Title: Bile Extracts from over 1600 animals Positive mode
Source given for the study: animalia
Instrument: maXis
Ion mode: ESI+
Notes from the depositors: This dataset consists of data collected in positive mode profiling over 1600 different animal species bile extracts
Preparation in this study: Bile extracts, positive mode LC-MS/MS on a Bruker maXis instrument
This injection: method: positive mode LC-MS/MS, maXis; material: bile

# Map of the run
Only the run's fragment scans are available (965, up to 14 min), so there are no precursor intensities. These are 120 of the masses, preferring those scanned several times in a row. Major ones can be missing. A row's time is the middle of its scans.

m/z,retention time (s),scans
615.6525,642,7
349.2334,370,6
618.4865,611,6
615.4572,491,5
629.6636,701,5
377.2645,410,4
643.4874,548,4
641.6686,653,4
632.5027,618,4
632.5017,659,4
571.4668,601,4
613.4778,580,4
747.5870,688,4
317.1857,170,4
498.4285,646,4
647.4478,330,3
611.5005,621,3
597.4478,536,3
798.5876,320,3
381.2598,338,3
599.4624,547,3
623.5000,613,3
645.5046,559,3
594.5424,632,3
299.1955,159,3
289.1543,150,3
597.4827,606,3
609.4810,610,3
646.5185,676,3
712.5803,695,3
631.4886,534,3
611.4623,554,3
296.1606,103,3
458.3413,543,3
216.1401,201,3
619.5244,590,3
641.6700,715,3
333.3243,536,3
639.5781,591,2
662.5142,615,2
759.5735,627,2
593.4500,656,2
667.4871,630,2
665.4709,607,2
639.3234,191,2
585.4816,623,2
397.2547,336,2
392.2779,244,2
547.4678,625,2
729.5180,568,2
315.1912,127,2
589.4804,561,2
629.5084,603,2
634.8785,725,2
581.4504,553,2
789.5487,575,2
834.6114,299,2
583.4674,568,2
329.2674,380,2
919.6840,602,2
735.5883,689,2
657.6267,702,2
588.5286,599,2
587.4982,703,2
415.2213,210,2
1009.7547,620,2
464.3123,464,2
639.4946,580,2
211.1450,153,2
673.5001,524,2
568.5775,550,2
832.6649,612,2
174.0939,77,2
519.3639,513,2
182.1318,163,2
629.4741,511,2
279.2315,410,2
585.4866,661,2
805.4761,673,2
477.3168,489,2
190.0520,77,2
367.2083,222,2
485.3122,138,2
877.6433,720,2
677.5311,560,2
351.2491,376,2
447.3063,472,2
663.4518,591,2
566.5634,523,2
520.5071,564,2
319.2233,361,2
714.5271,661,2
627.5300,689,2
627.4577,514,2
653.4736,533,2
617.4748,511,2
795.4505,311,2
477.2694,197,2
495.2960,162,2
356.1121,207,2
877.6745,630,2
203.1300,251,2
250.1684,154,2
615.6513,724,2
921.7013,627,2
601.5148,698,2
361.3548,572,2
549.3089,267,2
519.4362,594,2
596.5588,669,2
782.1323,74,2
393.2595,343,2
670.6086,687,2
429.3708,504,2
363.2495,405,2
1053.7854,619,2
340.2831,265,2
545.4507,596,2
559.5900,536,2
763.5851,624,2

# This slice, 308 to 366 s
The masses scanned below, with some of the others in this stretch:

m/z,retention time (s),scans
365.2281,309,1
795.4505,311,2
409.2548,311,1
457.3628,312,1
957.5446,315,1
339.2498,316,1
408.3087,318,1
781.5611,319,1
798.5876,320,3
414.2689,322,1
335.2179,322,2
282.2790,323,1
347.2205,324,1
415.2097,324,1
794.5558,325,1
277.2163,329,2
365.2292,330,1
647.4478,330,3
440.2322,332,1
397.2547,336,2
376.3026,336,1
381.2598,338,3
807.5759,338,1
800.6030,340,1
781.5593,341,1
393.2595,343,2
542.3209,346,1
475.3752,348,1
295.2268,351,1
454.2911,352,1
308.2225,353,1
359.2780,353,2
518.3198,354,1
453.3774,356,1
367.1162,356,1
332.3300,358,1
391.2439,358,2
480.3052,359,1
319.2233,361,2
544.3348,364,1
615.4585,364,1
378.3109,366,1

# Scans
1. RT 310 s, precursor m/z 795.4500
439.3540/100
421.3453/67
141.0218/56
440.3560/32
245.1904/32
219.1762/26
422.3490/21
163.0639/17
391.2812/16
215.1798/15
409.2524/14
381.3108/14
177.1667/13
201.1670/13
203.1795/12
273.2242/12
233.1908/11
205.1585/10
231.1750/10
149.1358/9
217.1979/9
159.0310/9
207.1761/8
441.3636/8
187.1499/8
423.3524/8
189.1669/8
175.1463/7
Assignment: Likely CC1(C)CC(=O)C2(C)CCC3(C)C(=CCC4C5(C)CCC(OC6OC(C(=O)O)C(O)C(O)C6OC6OC(CO)C(O)C(O)C6O)C(C)(CO)C5CCC43C)C2C1 or a close isomer (C42H66O14, [M+H]+).
Fragment ions:
- m/z 175.1463 C13H19+
- m/z 203.1795 C15H23+
- m/z 205.1585 C14H21O+
- m/z 207.1761 C14H23O+
- m/z 215.1798 C16H23+
- m/z 219.1762 C15H23O+
- m/z 231.1750 C16H23O+
- m/z 233.1908 C16H25O+
- m/z 245.1904 C17H25O+
- m/z 381.3108 C27H41O+
- m/z 391.2812 C24H39O4+
- m/z 409.2524 C30H33O+
- m/z 421.3453 C30H45O+
- m/z 439.3540 C30H47O2+

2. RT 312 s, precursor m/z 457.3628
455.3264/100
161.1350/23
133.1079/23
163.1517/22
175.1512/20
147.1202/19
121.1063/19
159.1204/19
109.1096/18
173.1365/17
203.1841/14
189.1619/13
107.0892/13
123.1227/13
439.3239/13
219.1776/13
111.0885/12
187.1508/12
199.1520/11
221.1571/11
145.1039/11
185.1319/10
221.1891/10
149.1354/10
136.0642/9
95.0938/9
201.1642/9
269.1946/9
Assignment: Best ion formula, uncertain: C30H49O3+. This scan alone may not settle the call. Some main peaks are unassigned, so the spectrum may be mixed.

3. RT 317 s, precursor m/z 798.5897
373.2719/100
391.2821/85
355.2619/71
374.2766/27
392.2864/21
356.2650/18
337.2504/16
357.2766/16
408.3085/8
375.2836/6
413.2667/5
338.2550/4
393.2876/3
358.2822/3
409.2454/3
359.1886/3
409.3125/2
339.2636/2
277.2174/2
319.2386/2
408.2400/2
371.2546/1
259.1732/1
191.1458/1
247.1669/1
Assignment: Ion formula C48H80NO8+; adduct and structure open. This ion alone may not settle the call.
Fragment ions:
- m/z 337.2504 C24H33O+
- m/z 355.2619 C24H35O2+
- m/z 357.2766 C24H37O2+
- m/z 373.2719 C24H37O3+
- m/z 391.2821 C24H39O4+
- m/z 408.3085 C24H42NO4+
- m/z 413.2667 C26H37O4+

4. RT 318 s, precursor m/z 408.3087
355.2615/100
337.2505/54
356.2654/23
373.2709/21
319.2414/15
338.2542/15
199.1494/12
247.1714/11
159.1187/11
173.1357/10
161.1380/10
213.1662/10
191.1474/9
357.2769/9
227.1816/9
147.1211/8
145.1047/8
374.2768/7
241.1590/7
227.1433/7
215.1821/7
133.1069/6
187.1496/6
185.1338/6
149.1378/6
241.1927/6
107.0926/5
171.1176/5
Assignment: Tentatively 12-Ketolithocholic acid, CC(CCC(=O)O)C1CCC2C3CCC4CC(O)CCC4(C)C3CC(=O)C12C (C24H38O4, [M+NH4]+). This scan alone may not settle the call.
Fragment ions:
- m/z 171.1176 C13H15+
- m/z 185.1338 C14H17+
- m/z 187.1496 C14H19+
- m/z 199.1494 C15H19+
- m/z 247.1714 C16H23O2+
- m/z 319.2414 C24H31+
- m/z 337.2505 C24H33O+
- m/z 355.2615 C24H35O2+ (loss of 2 H2O + NH3)
- m/z 373.2709 C24H37O3+ (loss of H2O + NH3)
Candidates for C24H38O4 [M+NH4]+, with the chance of each:
- 12-Ketolithocholic acid, CC(CCC(=O)O)C1CCC2C3CCC4CC(O)CCC4(C)C3CC(=O)C12C, p=0.54
- 7beta-Hydroxy-12-oxo-5beta-cholan-24-oic Acid, CC(CCC(=O)O)C1CCC2C3C(O)CC4CCCCC4(C)C3CC(=O)C12C, p=0.06
- 7alpha-hydroxy-3-oxo-5beta-cholan-24-oate, CC(CCC(=O)O)C1CCC2C3C(O)CC4CC(=O)CCC4(C)C3CCC12C, p=0.05
- not listed, p=0.35

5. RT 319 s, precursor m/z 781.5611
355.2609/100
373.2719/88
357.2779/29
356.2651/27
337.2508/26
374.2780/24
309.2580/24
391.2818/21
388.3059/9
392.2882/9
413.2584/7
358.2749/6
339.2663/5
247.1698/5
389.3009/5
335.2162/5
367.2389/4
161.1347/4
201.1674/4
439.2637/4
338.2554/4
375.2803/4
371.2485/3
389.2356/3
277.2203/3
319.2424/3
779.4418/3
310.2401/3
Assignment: Elutes with scan 4, and together they fit one molecule, C24H38O4, as [M+NH4]+ there and [2M+H]+ here. The ion is then C48H77O8+.
Fragment ions:
- m/z 247.1698 C16H23O2+
- m/z 309.2580 C23H33+
- m/z 337.2508 C24H33O+
- m/z 339.2663 C24H35O+
- m/z 355.2609 C24H35O2+
- m/z 357.2779 C24H37O2+
- m/z 367.2389 C28H31+
- m/z 373.2719 C24H37O3+
- m/z 389.3009 C25H41O3+
- m/z 391.2818 C24H39O4+

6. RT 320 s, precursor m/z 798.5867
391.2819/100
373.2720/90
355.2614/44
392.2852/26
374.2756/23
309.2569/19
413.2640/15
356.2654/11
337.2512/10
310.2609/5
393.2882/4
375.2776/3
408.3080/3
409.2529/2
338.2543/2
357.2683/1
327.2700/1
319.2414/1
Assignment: Appears at about the same time as scan 4, and the two masses fit one molecule, C24H38O4, as [M+NH4]+ there and [2M+NH4]+ here. The ion is then C48H80NO8+.
Fragment ions:
- m/z 309.2569 C23H33+
- m/z 337.2512 C24H33O+
- m/z 355.2614 C24H35O2+
- m/z 373.2720 C24H37O3+
- m/z 391.2819 C24H39O4+
- m/z 413.2640 C26H37O4+

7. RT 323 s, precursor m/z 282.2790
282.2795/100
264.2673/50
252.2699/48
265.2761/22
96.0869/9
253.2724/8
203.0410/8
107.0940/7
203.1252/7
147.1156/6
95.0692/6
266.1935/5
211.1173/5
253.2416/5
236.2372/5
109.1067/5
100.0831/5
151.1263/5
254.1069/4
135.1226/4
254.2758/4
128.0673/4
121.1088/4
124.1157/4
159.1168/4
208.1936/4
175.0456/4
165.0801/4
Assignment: Ion formula C18H36NO+; adduct and structure open.
Fragment ions:
- m/z 147.1156 C11H15+
- m/z 236.2372 C16H30N+ (loss of C2H6O)
- m/z 252.2699 C17H34N+ (loss of CH2O)
- m/z 264.2673 C18H34N+ (loss of H2O)
- m/z 282.2795 precursor

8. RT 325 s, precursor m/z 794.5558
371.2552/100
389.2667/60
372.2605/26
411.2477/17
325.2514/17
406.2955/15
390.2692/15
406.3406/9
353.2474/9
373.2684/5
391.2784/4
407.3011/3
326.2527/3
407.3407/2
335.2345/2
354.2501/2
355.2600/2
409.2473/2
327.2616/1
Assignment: Likely formula C24H36O4 ([2M+NH4]+, ion C48H76NO8+). This ion alone may not settle the call.
Fragment ions:
- m/z 325.2514 C23H33O+
- m/z 353.2474 C24H33O2+
- m/z 371.2552 C24H35O3+
- m/z 389.2667 C24H37O4+
- m/z 406.2955 C24H40NO4+

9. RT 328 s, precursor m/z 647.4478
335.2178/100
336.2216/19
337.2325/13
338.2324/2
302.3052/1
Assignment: Ion formula C36H64NaO8+; adduct and structure open.
Fragment ions:
- m/z 337.2325 C18H34NaO4+

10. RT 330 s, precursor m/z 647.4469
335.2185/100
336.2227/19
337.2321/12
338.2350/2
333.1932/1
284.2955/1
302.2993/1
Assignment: Ion formula C36H64NaO8+; adduct and structure open.
Fragment ions:
- m/z 337.2321 C18H34NaO4+

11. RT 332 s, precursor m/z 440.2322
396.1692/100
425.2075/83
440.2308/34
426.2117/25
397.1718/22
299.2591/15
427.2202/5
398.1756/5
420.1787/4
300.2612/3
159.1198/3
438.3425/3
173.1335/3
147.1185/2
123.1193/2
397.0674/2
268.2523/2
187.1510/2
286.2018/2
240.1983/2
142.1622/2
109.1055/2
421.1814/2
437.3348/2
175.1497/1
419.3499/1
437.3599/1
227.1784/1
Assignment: Formula candidates: C19H38NO8S+, score 0.13.

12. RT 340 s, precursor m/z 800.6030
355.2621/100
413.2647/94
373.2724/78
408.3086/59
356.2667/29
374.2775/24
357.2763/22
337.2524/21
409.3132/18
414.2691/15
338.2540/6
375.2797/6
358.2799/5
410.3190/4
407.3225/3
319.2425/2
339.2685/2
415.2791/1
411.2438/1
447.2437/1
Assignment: Best ion formula, uncertain: C48H82NO8+.
Fragment ions:
- m/z 337.2524 C24H33O+
- m/z 355.2621 C24H35O2+
- m/z 357.2763 C24H37O2+
- m/z 373.2724 C24H37O3+
- m/z 408.3086 C24H42NO4+
- m/z 413.2647 C26H37O4+

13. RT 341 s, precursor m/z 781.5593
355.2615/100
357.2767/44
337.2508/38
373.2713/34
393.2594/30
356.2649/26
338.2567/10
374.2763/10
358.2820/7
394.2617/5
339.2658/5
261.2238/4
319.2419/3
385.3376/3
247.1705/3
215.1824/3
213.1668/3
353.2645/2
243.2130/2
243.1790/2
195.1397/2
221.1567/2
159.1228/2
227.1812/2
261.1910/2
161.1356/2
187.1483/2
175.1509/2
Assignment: Ion formula C48H77O8+; adduct and structure open. Class: Steroids and steroid derivatives.
Fragment ions:
- m/z 337.2508 C24H33O+
- m/z 339.2658 C24H35O+
- m/z 355.2615 C24H35O2+
- m/z 357.2767 C24H37O2+
- m/z 373.2713 C24H37O3+

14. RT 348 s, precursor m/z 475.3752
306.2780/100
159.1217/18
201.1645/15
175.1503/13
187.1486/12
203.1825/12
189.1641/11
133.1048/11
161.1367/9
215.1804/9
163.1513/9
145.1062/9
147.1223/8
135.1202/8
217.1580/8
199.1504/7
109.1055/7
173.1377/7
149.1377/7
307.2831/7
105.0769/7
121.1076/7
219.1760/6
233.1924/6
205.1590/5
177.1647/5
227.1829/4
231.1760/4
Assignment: Best ion formula, uncertain: C30H51O4+.

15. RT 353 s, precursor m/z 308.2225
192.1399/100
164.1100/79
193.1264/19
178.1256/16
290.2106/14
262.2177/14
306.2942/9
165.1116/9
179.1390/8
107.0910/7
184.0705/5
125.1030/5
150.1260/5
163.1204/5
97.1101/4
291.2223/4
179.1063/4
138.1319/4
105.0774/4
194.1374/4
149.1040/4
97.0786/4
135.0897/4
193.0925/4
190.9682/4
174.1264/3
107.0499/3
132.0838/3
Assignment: Best ion formula, uncertain: C18H30NO3+.
Fragment ions:
- m/z 150.1260 C10H16N+
- m/z 179.1063 C11H15O2+
- m/z 192.1399 C12H18NO+
- m/z 262.2177 C17H28NO+ (loss of CH2O2)
- m/z 290.2106 C18H28NO2+ (loss of H2O)

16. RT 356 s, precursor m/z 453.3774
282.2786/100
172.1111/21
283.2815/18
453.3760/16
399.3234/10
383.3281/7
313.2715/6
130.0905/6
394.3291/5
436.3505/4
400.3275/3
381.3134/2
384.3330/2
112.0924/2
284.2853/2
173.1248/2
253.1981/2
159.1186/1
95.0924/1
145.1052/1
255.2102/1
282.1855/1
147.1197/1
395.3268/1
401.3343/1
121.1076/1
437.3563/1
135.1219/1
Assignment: Likely formula C25H48N4O3 ([M+H]+, ion C25H49N4O3+). Class: Carboxylic acids and derivatives. This scan alone may not settle the call.
Fragment ions:
- m/z 172.1111 C12H14N+
- m/z 282.2786 C18H36NO+
- m/z 313.2715 C19H37O3+
- m/z 383.3281 C22H43N2O3+ (loss of C3H6N2)
- m/z 394.3291 C24H44NO3+ (loss of CH5N3)
- m/z 436.3505 C25H46N3O3+ (loss of NH3)
- m/z 453.3760 precursor

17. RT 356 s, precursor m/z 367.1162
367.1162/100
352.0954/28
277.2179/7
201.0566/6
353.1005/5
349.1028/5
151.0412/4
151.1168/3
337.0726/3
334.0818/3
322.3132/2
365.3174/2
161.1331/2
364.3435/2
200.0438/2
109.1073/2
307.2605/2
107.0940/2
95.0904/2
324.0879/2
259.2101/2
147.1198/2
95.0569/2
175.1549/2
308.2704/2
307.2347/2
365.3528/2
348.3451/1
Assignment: Formula candidates: C13H23N2O8S+, score 0.16.

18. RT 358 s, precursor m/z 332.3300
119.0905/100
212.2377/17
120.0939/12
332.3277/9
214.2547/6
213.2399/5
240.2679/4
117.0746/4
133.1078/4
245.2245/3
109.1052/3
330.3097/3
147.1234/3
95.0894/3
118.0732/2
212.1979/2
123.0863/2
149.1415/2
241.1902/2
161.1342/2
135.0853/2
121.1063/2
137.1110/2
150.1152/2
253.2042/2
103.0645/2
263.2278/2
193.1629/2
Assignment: Best ion formula, uncertain: C23H42N+. This scan alone may not settle the call. Some main peaks are unassigned, so the spectrum may be mixed.

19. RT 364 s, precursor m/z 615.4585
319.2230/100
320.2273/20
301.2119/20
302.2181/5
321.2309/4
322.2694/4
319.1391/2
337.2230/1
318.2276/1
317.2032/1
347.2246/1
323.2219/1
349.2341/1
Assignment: Ion formula C36H64NaO6+; adduct and structure open.
Fragment ions:
- m/z 301.2119 C18H30NaO2+

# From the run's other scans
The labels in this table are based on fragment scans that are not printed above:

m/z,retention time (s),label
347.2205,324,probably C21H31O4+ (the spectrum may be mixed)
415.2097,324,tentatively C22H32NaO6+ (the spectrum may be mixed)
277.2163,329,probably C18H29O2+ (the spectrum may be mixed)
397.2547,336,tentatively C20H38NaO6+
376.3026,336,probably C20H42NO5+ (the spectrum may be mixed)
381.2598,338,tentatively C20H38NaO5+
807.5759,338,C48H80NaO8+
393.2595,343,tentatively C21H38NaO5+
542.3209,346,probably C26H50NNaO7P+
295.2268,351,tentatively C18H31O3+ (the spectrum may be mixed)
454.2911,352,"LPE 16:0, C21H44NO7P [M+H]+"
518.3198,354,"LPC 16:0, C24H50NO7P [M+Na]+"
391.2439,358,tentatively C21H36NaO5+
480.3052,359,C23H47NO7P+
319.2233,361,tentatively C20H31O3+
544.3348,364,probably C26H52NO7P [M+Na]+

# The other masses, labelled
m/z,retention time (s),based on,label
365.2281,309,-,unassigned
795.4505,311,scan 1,"likely CC1(C)CC(=O)C2(C)CCC3(C)C(=CCC4C5(C)CCC(OC6OC(C(=O)O)C(O)C(O)C6OC6OC(CO)C(O)C(O)C6O)C(C)(CO)C5CCC43C)C2C1 or an isomer, C42H66O14 [M+H]+"
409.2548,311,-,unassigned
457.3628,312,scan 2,tentatively C30H49O3+ (the spectrum may be mixed)
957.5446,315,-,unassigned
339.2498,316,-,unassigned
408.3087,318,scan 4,"tentatively 12-Ketolithocholic acid, C24H38O4 [M+NH4]+"
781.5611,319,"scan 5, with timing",probably [2M+H]+ of the molecule that gives 408.3087 (tentatively 12-Ketolithocholic acid)
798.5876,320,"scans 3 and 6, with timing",probably [2M+NH4]+ of the molecule that gives 408.3087 (tentatively 12-Ketolithocholic acid)
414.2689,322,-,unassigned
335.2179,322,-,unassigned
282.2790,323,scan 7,C18H36NO+
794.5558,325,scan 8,probably C24H36O4 [2M+NH4]+
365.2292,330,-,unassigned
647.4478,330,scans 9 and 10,C36H64NaO8+
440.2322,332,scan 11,unassigned
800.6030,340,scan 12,tentatively C48H82NO8+
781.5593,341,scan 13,C48H77O8+
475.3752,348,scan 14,tentatively C30H51O4+
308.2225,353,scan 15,tentatively C18H30NO3+
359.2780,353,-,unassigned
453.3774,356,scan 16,probably C25H48N4O3 [M+H]+
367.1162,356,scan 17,unassigned
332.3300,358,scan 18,tentatively C23H42N+ (the spectrum may be mixed)
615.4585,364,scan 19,C36H64NaO6+
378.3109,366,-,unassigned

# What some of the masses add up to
- At 318 s, 3 masses probably come from one molecule, tentatively 12-Ketolithocholic acid (C24H38O4): 408.3087 [M+NH4]+, 781.5611 [2M+H]+ and 798.5876 [2M+NH4]+.